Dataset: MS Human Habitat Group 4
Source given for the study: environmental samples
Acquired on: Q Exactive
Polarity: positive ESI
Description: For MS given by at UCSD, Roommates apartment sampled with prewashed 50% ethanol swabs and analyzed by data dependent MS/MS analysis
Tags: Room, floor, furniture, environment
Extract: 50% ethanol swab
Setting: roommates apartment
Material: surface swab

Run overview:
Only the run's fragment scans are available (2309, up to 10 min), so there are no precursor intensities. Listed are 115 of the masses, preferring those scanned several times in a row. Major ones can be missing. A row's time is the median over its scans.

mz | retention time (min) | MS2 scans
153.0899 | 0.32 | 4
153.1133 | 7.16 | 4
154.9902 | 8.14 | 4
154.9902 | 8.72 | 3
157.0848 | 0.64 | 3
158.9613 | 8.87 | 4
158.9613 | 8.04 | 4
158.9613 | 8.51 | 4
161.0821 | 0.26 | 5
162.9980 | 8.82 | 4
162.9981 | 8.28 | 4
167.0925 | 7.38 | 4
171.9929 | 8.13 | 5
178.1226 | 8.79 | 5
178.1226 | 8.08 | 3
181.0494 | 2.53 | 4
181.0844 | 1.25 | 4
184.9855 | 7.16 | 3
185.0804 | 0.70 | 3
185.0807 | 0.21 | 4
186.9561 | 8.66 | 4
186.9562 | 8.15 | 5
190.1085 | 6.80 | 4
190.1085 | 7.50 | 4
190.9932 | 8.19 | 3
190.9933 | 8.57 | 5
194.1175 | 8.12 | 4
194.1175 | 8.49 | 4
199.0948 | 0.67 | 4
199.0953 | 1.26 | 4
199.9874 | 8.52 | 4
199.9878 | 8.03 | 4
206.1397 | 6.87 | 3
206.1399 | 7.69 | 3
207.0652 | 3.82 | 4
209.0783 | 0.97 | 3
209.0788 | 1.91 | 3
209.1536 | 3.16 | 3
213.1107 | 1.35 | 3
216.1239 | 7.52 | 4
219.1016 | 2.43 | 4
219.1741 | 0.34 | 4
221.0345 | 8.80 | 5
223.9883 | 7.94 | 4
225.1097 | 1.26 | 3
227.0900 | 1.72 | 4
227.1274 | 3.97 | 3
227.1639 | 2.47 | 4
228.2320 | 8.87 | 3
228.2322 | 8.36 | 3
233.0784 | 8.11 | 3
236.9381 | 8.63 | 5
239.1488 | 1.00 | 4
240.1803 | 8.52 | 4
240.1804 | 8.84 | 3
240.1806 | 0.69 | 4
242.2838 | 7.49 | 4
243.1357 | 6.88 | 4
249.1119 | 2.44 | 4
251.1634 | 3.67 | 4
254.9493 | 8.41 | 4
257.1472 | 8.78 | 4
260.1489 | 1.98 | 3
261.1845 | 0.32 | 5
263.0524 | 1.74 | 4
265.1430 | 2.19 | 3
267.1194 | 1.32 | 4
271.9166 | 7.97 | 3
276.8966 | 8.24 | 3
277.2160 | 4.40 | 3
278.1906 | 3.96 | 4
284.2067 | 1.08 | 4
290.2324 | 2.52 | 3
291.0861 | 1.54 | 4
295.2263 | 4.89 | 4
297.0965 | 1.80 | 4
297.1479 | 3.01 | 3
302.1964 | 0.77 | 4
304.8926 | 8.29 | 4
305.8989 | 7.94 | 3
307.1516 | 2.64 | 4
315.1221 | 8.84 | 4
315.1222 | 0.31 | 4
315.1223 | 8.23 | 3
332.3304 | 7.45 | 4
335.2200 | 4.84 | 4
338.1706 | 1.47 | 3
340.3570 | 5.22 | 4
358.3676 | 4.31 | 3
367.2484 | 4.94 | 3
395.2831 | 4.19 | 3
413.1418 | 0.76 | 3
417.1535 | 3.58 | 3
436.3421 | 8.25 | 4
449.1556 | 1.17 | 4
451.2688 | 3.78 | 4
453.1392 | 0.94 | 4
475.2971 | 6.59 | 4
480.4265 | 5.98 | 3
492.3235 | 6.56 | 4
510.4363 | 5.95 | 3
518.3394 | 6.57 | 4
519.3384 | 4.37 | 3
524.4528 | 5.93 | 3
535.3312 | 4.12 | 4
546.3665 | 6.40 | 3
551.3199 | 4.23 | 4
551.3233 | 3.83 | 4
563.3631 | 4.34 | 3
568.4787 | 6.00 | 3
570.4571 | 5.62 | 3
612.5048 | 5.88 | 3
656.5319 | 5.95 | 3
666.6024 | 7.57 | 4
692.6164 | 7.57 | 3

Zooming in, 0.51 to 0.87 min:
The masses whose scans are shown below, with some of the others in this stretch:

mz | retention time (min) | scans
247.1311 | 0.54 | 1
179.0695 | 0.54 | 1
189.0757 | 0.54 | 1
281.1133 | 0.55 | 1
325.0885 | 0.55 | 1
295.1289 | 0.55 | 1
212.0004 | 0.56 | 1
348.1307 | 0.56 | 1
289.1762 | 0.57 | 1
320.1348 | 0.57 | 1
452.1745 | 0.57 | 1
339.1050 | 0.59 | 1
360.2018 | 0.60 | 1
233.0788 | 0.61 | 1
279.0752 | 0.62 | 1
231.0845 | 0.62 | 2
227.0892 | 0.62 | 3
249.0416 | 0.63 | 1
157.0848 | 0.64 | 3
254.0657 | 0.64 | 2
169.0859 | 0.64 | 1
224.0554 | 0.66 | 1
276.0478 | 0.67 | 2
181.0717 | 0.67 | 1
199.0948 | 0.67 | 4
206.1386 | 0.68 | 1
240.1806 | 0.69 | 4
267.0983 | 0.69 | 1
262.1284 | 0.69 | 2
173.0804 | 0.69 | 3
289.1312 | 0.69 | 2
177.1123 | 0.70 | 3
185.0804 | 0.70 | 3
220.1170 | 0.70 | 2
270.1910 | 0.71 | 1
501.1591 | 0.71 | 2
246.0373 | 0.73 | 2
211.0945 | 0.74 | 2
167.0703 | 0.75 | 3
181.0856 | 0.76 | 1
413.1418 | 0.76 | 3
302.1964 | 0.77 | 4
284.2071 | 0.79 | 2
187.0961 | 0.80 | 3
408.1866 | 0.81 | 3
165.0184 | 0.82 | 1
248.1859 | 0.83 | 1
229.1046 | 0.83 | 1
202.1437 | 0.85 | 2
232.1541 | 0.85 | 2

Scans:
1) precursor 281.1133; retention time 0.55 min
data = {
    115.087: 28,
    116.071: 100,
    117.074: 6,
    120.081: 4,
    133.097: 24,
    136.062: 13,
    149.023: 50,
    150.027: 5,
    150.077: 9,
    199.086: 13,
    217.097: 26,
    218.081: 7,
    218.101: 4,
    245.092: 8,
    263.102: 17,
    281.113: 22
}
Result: C13H17N2O5+; most likely C13H16N2O5 as [M+H]+. No structure assigned. Confidence 0.97.
Peak assignments:
- 281.113 C13H17N2O5+ (precursor)
- 263.102 C13H15N2O4+ loss of H2O
- 245.092 C13H13N2O3+ loss of 2 H2O
- 218.081 C12H12NO3+ loss of CH5NO2
- 217.097 C12H13N2O2+ loss of CH2O2 + H2O
- 199.086 C12H11N2O+
- 149.023 C8H5O3+
- 133.097 C5H13N2O2+
- 116.071 C5H10NO2+
- 115.087 C5H11N2O+
Chance of each structure for C13H16N2O5 [M+H]+:
- NCCCC(NC(=O)c1ccccc1C(=O)O)C(=O)O (21%)
- other (79%)

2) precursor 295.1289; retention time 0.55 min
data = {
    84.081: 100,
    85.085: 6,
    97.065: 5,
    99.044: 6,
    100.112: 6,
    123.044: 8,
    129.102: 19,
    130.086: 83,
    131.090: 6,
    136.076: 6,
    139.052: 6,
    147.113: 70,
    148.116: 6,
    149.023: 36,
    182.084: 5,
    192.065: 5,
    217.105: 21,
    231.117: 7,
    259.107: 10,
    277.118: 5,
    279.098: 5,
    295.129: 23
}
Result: C14H19N2O5+; most likely C14H18N2O5 as [M+H]+. No structure assigned. Confidence 0.96.
Peak assignments:
- 295.129 C14H19N2O5+ (precursor)
- 279.098 C13H15N2O5+ loss of CH4
- 277.118 C14H17N2O4+ loss of H2O
- 259.107 C14H15N2O3+ loss of 2 H2O
- 192.065 C10H10NO3+
- 149.023 C8H5O3+
- 147.113 C6H15N2O2+
- 136.076 C8H10NO+
- 130.086 C6H12NO2+
- 129.102 C6H13N2O+
- 123.044 C7H7O2+
- 100.112 C6H14N+
- 99.044 C5H7O2+
- 97.065 C6H9O+
- 84.081 C5H10N+
Chance of each structure for C14H18N2O5 [M+H]+:
- 2-[(5-amino-1-carboxypentyl)carbamoyl]benzoic acid, NCCCCC(NC(=O)c1ccccc1C(=O)O)C(=O)O (28%)
- 2-[[(5S)-5-amino-5-carboxypentyl]carbamoyl]benzoic acid, NC(CCCCNC(=O)c1ccccc1C(=O)O)C(=O)O (13%)
- other (59%)

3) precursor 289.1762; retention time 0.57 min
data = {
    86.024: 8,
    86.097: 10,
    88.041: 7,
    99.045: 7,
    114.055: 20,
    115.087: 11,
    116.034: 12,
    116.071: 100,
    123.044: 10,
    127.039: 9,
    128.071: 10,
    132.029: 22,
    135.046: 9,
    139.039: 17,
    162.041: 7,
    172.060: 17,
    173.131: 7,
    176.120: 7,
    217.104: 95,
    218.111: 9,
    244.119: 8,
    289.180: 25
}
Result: Losses from the precursor: C8H13NO5 to 86.097. Fragments with one fitting formula: 162.041 C6H4N5O+, 128.071 C6H10NO2+, 127.039 C6H7O3+, 123.044 C7H7O2+, 116.071 C5H10NO2+, 116.034 C4H6NO3+, 115.087 C5H11N2O+, 114.055 C5H8NO2+, 86.097 C5H12N+, 86.024 C3H4NO2+.

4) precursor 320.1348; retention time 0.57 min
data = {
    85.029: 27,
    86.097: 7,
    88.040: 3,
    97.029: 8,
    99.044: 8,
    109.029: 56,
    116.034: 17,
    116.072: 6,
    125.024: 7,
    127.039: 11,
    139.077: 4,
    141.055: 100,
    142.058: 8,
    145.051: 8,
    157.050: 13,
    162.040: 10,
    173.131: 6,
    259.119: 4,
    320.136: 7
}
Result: C13H22NO8+; most likely C13H18O8 as [M+NH4]+. No structure assigned. Confidence 0.97. Likely class: Organooxygen compounds.
Peak assignments:
- 320.136 C13H22NO8+ (precursor)
- 162.040 C5H8NO5+
- 157.050 C7H9O4+
- 141.055 C7H9O3+
- 127.039 C6H7O3+
- 125.024 C6H5O3+
- 109.029 C6H5O2+
- 99.044 C5H7O2+
- 97.029 C5H5O2+
- 85.029 C4H5O2+
Chance of each structure for C13H18O8 [M+NH4]+:
- Methoxybenzenediol + O-Hex, COc1cc(O)ccc1OC1OC(CO)C(O)C(O)C1O (26%)
- COc1cc(O)cc(OC2OC(CO)C(O)C(O)C2O)c1 (13%)
- Tachioside, COc1cc(OC2OC(CO)C(O)C(O)C2O)ccc1O (12%)
- COc1ccc(O)c(OC2OC(CO)C(O)C(O)C2O)c1 (7%)
- COc1c(O)cccc1OC1OC(CO)C(O)C(O)C1O (6%)
- other (36%)

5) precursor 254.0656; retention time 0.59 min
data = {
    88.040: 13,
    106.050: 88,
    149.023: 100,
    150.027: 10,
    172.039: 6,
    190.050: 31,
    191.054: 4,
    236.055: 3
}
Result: C11H12NO6+; most likely C11H11NO6 as [M+H]+. No structure assigned. Confidence 1.00. Likely class: Carboxylic acids and derivatives.
Peak assignments:
- 190.050 C10H8NO3+ loss of CH2O2 + H2O
- 172.039 C10H6NO2+
- 149.023 C8H5O3+
- 106.050 C3H8NO3+
- 88.040 C3H6NO2+
Chance of each structure for C11H11NO6 [M+H]+:
- 2-[[(1S)-1-carboxy-2-hydroxyethyl]carbamoyl]benzoic acid, O=C(O)c1ccccc1C(=O)NC(CO)C(=O)O (44%)
- 2-[(2S)-2-amino-2-carboxyethoxy]carbonylbenzoic acid, NC(COC(=O)c1ccccc1C(=O)O)C(=O)O (9%)
- other (47%)

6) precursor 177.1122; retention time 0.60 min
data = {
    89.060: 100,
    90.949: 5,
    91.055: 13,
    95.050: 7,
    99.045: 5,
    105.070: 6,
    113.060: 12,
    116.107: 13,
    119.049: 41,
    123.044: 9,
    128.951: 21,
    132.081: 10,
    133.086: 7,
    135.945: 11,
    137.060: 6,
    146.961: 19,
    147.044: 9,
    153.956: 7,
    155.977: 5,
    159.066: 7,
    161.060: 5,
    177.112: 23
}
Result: Composition C8H17O4+; not identified further. This scan alone may not settle the call. Confidence 0.98.
Peak assignments:
- 177.112 C8H17O4+ (precursor)
- 133.086 C6H13O3+ loss of C2H4O
- 113.060 C6H9O2+
- 105.070 C8H9+
- 95.050 C6H7O+
- 91.055 C7H7+
- 89.060 C4H9O2+ loss of C4H8O2

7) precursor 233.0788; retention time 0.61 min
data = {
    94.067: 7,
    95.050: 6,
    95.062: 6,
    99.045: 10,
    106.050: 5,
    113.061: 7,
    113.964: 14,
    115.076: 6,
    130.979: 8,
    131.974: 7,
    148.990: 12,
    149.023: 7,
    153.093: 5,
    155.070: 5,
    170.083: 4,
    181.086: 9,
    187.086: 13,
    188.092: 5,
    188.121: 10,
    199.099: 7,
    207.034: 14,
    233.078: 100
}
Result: Fragments with one fitting formula: 155.070 C8H11O3+, 115.076 C6H11O2+, 106.050 C3H8NO3+, 95.050 C6H7O+.

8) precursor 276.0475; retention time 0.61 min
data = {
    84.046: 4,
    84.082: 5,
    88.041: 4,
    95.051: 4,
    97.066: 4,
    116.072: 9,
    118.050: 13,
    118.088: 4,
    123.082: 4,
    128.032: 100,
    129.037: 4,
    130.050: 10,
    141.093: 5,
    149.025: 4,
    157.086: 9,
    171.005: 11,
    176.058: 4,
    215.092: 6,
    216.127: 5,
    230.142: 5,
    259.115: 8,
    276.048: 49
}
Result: Elutes with scan 5, and the two masses fit one molecule, C11H11NO6, as [M+H]+ there and [M+Na]+ here. [M+Na]+ of C11H11NO6; best candidate, uncertain: 2-[[(1S)-1-carboxy-2-hydroxyethyl]carbamoyl]benzoic acid, O=C(O)c1ccccc1C(=O)NC(CO)C(=O)O. Confidence 0.58.
Peak assignments:
- 276.048 C11H11NNaO6+ (precursor)
- 130.050 C5H8NO3+
- 128.032 C3H7NNaO3+
- 118.050 C4H8NO3+
Chance of each structure for C11H11NO6 [M+Na]+:
- 2-[[(1S)-1-carboxy-2-hydroxyethyl]carbamoyl]benzoic acid, O=C(O)c1ccccc1C(=O)NC(CO)C(=O)O (58%)
- other (42%)

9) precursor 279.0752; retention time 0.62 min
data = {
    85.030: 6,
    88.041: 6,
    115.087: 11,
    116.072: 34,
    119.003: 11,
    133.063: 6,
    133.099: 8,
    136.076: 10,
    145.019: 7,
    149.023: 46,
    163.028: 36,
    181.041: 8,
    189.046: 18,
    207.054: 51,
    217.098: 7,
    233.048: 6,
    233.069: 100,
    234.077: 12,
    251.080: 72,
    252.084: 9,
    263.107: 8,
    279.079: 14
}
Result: Losses from the precursor: CO to 251.080, CH2O2 to 233.069. Fragments with one fitting formula: 136.076 C8H10NO+, 115.087 C5H11N2O+.

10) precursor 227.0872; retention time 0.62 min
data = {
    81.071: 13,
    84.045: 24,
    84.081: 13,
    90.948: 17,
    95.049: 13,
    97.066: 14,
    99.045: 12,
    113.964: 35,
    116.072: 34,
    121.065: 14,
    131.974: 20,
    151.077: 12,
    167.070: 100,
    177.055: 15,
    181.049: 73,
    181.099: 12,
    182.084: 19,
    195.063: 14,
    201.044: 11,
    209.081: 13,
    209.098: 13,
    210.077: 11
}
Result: Fragments with one fitting formula: 121.065 C8H9O+, 99.045 C5H7O2+, 84.081 C5H10N+, 84.045 C4H6NO+. Possible markers: 84.045 (glutamate or glutamine fragment).

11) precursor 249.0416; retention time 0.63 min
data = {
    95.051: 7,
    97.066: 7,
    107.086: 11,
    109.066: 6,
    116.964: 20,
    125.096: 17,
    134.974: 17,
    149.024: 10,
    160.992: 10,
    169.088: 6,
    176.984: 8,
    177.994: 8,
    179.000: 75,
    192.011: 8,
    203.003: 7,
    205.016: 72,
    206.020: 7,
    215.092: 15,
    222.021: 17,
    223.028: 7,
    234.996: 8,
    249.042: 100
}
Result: Fragments with one fitting formula: 107.086 C8H11+.

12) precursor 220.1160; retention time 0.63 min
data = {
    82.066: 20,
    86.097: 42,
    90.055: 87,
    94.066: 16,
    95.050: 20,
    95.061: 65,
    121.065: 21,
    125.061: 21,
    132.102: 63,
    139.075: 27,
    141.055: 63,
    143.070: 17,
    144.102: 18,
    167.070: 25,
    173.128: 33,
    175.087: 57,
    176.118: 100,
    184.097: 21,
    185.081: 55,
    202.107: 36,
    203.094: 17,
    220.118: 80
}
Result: Best ion formula, uncertain: C9H18NO5+. Confidence 0.83.
Peak assignments:
- 220.118 C9H18NO5+ (precursor)
- 202.107 C9H16NO4+ loss of H2O
- 185.081 C9H13O4+ loss of H2O + NH3
- 184.097 C9H14NO3+ loss of 2 H2O
- 167.070 C9H11O3+ loss of 2 H2O + NH3
- 144.102 C7H14NO2+ loss of C2H4O3
- 143.070 C7H11O3+ loss of C2H7NO2
- 141.055 C7H9O3+
- 139.075 C8H11O2+
- 132.102 C6H14NO2+ loss of C3H4O3
- 121.065 C8H9O+
- 95.050 C6H7O+
- 94.066 C6H8N+
- 90.055 C3H8NO2+
- 86.097 C5H12N+
- 82.066 C5H8N+

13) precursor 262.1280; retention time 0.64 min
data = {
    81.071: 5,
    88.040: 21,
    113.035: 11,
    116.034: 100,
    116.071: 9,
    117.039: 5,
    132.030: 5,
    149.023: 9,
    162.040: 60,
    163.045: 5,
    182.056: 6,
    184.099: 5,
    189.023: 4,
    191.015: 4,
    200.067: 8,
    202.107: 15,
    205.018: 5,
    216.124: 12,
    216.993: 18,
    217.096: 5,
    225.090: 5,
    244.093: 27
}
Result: C11H20NO6+; most likely C11H19NO6 as [M+H]+. No structure assigned. Confidence 0.77.
Peak assignments:
- 216.124 C10H18NO4+ loss of CH2O2
- 202.107 C9H16NO4+ loss of C2H4O2
- 162.040 C5H8NO5+
- 149.023 C8H5O3+
- 116.071 C5H10NO2+
- 116.034 C4H6NO3+
- 88.040 C3H6NO2+

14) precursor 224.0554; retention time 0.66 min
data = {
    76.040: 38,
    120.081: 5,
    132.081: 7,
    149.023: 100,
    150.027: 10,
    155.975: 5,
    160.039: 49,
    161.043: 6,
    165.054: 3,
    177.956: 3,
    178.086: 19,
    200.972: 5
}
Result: C10H10NO5+; most likely C10H9NO5 as [M+H]+. No structure assigned. Confidence 0.96. Likely class: Carboxylic acids and derivatives.
Peak assignments:
- 160.039 C9H6NO2+ loss of CH2O2 + H2O
- 149.023 C8H5O3+ loss of C2H5NO2
- 76.040 C2H6NO2+
Chance of each structure for C10H9NO5 [M+H]+:
- 2-(carboxymethylcarbamoyl)benzoic acid, O=C(O)CNC(=O)c1ccccc1C(=O)O (49%)
- 2-(1,1-dihydroxy-3-oxoisoindol-2-yl)acetic acid, O=C(O)CN1C(=O)c2ccccc2C1(O)O (3%)
- other (48%)

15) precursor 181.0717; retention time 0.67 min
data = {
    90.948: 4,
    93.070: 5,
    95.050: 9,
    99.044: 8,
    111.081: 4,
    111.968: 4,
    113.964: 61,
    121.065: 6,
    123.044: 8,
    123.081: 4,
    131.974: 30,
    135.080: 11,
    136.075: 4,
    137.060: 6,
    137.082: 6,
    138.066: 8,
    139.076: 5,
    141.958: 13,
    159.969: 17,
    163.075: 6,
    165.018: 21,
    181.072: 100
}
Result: Best ion formula, uncertain: C7H9N4O2+. Much of the strong signal is not assigned to this ion.

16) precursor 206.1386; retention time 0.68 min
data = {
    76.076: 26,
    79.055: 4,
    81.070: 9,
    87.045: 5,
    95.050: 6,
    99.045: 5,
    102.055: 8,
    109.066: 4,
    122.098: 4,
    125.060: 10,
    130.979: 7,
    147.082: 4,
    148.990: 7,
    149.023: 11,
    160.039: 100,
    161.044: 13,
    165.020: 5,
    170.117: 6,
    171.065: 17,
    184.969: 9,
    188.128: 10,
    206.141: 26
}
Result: Best ion formula, uncertain: C9H20NO4+. Much of the strong signal is not assigned to this ion.

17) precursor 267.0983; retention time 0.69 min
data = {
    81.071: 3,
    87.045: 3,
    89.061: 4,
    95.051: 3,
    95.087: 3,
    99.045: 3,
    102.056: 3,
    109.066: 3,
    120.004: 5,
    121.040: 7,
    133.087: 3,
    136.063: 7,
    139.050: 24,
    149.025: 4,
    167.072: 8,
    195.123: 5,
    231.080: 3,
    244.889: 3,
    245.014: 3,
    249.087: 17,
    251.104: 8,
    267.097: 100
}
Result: Losses from the precursor: C6H10O4 to 121.040. Fragments with one fitting formula: 139.050 C6H7N2O2+.

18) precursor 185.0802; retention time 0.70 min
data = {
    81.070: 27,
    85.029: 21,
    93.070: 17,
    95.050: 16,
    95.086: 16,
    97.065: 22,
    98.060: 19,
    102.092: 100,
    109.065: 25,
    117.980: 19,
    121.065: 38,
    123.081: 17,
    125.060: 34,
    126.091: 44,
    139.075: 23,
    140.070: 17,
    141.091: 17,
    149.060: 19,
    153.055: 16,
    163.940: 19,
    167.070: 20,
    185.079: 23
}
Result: C9H13O4+; most likely C9H12O4 as [M+H]+. No structure assigned. Confidence 0.78.
Peak assignments:
- 185.079 C9H13O4+ (precursor)
- 167.070 C9H11O3+ loss of H2O
- 153.055 C8H9O3+ loss of CH4O
- 149.060 C9H9O2+ loss of 2 H2O
- 141.091 C8H13O2+ loss of CO2
- 139.075 C8H11O2+ loss of CH2O2
- 125.060 C7H9O2+ loss of C2H4O2
- 121.065 C8H9O+ loss of CH2O2 + H2O
- 109.065 C7H9O+ loss of C2H4O3
- 97.065 C6H9O+ loss of C3H4O3
- 95.086 C7H11+ loss of C2H2O4
- 95.050 C6H7O+ loss of C3H6O3
- 93.070 C7H9+ loss of C2H4O4
- 85.029 C4H5O2+
- 81.070 C6H9+
Chance of each structure for C9H12O4 [M+H]+:
- Vanylglycol, COc1cc(C(O)CO)ccc1O (15%)
- other (85%)

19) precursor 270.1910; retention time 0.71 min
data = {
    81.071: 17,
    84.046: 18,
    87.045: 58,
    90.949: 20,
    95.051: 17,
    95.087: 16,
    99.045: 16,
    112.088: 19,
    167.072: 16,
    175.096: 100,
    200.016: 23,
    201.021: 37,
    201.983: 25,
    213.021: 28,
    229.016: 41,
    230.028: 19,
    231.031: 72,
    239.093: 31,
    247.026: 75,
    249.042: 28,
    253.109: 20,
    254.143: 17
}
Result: Best ion formula, uncertain: C11H28NO6+. This scan alone may not settle the call. Much of the strong signal is not assigned to this ion.

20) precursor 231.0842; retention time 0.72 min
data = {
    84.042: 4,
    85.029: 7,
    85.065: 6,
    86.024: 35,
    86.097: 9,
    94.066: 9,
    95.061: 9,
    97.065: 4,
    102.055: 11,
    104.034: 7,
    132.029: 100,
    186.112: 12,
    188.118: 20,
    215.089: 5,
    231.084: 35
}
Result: Best ion formula, uncertain: C8H16NaO6+. This scan alone may not settle the call. Much of the strong signal is not assigned to this ion.

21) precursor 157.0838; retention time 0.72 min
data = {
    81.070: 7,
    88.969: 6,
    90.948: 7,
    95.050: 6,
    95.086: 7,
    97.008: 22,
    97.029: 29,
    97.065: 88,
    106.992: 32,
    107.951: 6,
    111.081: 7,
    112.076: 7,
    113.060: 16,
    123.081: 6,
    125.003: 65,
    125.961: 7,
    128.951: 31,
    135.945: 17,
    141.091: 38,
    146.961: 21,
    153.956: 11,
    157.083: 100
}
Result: Best ion formula, uncertain: C6H14NaO3+. This spectrum alone may not be enough to confirm it. Much of the strong signal is not assigned to this ion.

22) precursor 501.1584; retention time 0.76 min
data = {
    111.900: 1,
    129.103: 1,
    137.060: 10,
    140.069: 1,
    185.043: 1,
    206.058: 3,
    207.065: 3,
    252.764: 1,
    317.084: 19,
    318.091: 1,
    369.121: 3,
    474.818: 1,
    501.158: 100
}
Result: [M+Na]+ of C20H30O13; a weak lead is COc1cc(OC)c(OC2OC(COC3OCC(O)(CO)C3O)C(O)C(O)C2O)c(OC)c1 or something close to it. Confidence 0.51.
Peak assignments:
- 501.158 C20H30NaO13+ (precursor)
- 317.084 C11H18NaO9+
- 207.065 C11H11O4+
- 206.058 C11H10O4+•
- 137.060 C8H9O2+

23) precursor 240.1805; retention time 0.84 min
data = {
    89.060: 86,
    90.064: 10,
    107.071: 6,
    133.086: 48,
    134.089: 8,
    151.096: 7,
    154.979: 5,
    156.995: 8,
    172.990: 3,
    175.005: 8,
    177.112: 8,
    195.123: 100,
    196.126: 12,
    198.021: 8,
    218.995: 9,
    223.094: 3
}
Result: Likely 3,6,9,12-Tetraoxatetradecan-1-ol, CCOCCOCCOCCOCCO (C10H22O5, [M+NH4]+). Confidence 0.71. Likely class: Organooxygen compounds.
Peak assignments:
- 195.123 C8H19O5+ loss of C2H7N
- 177.112 C8H17O4+
- 151.096 C6H15O4+ (piece *OCCOCCOCCO)
- 107.071 C4H11O3+ (piece *OCCOCCO)
- 89.060 C4H9O2+
Chance of each structure for C10H22O5 [M+NH4]+:
- 3,6,9,12-Tetraoxatetradecan-1-ol, CCOCCOCCOCCOCCO (71%)
- other (29%)

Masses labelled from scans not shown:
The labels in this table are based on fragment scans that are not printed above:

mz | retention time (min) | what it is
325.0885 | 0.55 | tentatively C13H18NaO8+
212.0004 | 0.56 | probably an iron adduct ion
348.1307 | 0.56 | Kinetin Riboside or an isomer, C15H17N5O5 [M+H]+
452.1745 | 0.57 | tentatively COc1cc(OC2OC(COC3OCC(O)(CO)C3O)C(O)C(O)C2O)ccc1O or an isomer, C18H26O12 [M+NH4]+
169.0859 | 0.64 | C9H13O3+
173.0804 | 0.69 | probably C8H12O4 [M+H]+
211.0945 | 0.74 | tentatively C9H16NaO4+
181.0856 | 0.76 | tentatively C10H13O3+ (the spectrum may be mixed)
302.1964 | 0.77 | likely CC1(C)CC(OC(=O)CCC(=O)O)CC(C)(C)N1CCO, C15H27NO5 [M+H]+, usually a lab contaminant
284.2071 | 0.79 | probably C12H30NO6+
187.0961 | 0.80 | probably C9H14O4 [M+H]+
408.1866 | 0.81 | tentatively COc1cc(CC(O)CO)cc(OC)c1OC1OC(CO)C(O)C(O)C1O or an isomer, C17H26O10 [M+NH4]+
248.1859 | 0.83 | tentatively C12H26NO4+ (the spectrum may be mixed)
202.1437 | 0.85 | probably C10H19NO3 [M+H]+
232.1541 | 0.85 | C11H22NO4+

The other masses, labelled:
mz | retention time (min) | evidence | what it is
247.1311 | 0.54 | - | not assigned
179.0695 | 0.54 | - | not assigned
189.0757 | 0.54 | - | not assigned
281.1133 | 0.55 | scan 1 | probably C13H16N2O5 [M+H]+
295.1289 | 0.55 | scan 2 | probably C14H18N2O5 [M+H]+
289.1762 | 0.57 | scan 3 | not assigned
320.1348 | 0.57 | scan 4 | probably C13H18O8 [M+NH4]+
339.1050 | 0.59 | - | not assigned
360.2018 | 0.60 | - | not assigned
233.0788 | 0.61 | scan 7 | not assigned
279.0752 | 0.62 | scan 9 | not assigned
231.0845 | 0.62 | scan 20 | tentatively C8H16NaO6+ (the spectrum may be mixed)
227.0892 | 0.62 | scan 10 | not assigned
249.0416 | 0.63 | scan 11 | not assigned
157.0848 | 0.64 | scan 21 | tentatively C6H14NaO3+ (the spectrum may be mixed)
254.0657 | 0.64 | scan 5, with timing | probably [M+H]+ of the molecule that gives 276.0478 (C11H11NO6)
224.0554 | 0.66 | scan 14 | probably C10H9NO5 [M+H]+
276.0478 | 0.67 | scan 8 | tentatively 2-[[(1S)-1-carboxy-2-hydroxyethyl]carbamoyl]benzoic acid, C11H11NO6 [M+Na]+
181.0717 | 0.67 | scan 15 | tentatively C7H9N4O2+ (the spectrum may be mixed)
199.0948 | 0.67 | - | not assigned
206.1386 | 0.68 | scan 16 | tentatively C9H20NO4+ (the spectrum may be mixed)
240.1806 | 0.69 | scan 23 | likely 3,6,9,12-Tetraoxatetradecan-1-ol, C10H22O5 [M+NH4]+, usually a lab contaminant
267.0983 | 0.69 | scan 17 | not assigned
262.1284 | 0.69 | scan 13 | probably C11H19NO6 [M+H]+
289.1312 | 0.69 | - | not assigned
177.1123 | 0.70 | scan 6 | probably C8H17O4+
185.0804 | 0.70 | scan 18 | probably C9H12O4 [M+H]+
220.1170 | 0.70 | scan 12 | tentatively C9H18NO5+
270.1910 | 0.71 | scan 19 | tentatively C11H28NO6+ (the spectrum may be mixed)
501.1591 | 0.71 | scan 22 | tentatively COc1cc(OC)c(OC2OC(COC3OCC(O)(CO)C3O)C(O)C(O)C2O)c(OC)c1 or an isomer, C20H30O13 [M+Na]+
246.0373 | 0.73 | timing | probably [M+Na]+ of the molecule that gives 224.0554 (C10H9NO5)
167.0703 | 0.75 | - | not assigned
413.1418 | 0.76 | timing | probably [M+Na]+ of the molecule that gives 408.1866 (tentatively COc1cc(CC(O)CO)cc(OC)c1OC1OC(CO)C(O)C(O)C1O or an isomer)
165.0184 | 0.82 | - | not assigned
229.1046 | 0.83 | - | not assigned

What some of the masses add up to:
- At 0.66 min, 2 masses probably come from one molecule, C10H9NO5: 224.0554 [M+H]+ and 246.0373 [M+Na]+.
- At 0.67 min, 2 masses probably come from one molecule, tentatively 2-[[(1S)-1-carboxy-2-hydroxyethyl]carbamoyl]benzoic acid (C11H11NO6): 276.0478 [M+Na]+ and 254.0657 [M+H]+.
- At 0.81 min, 2 masses probably come from one molecule, tentatively COc1cc(CC(O)CO)cc(OC)c1OC1OC(CO)C(O)C(O)C1O or an isomer (C17H26O10): 408.1866 [M+NH4]+ and 413.1418 [M+Na]+.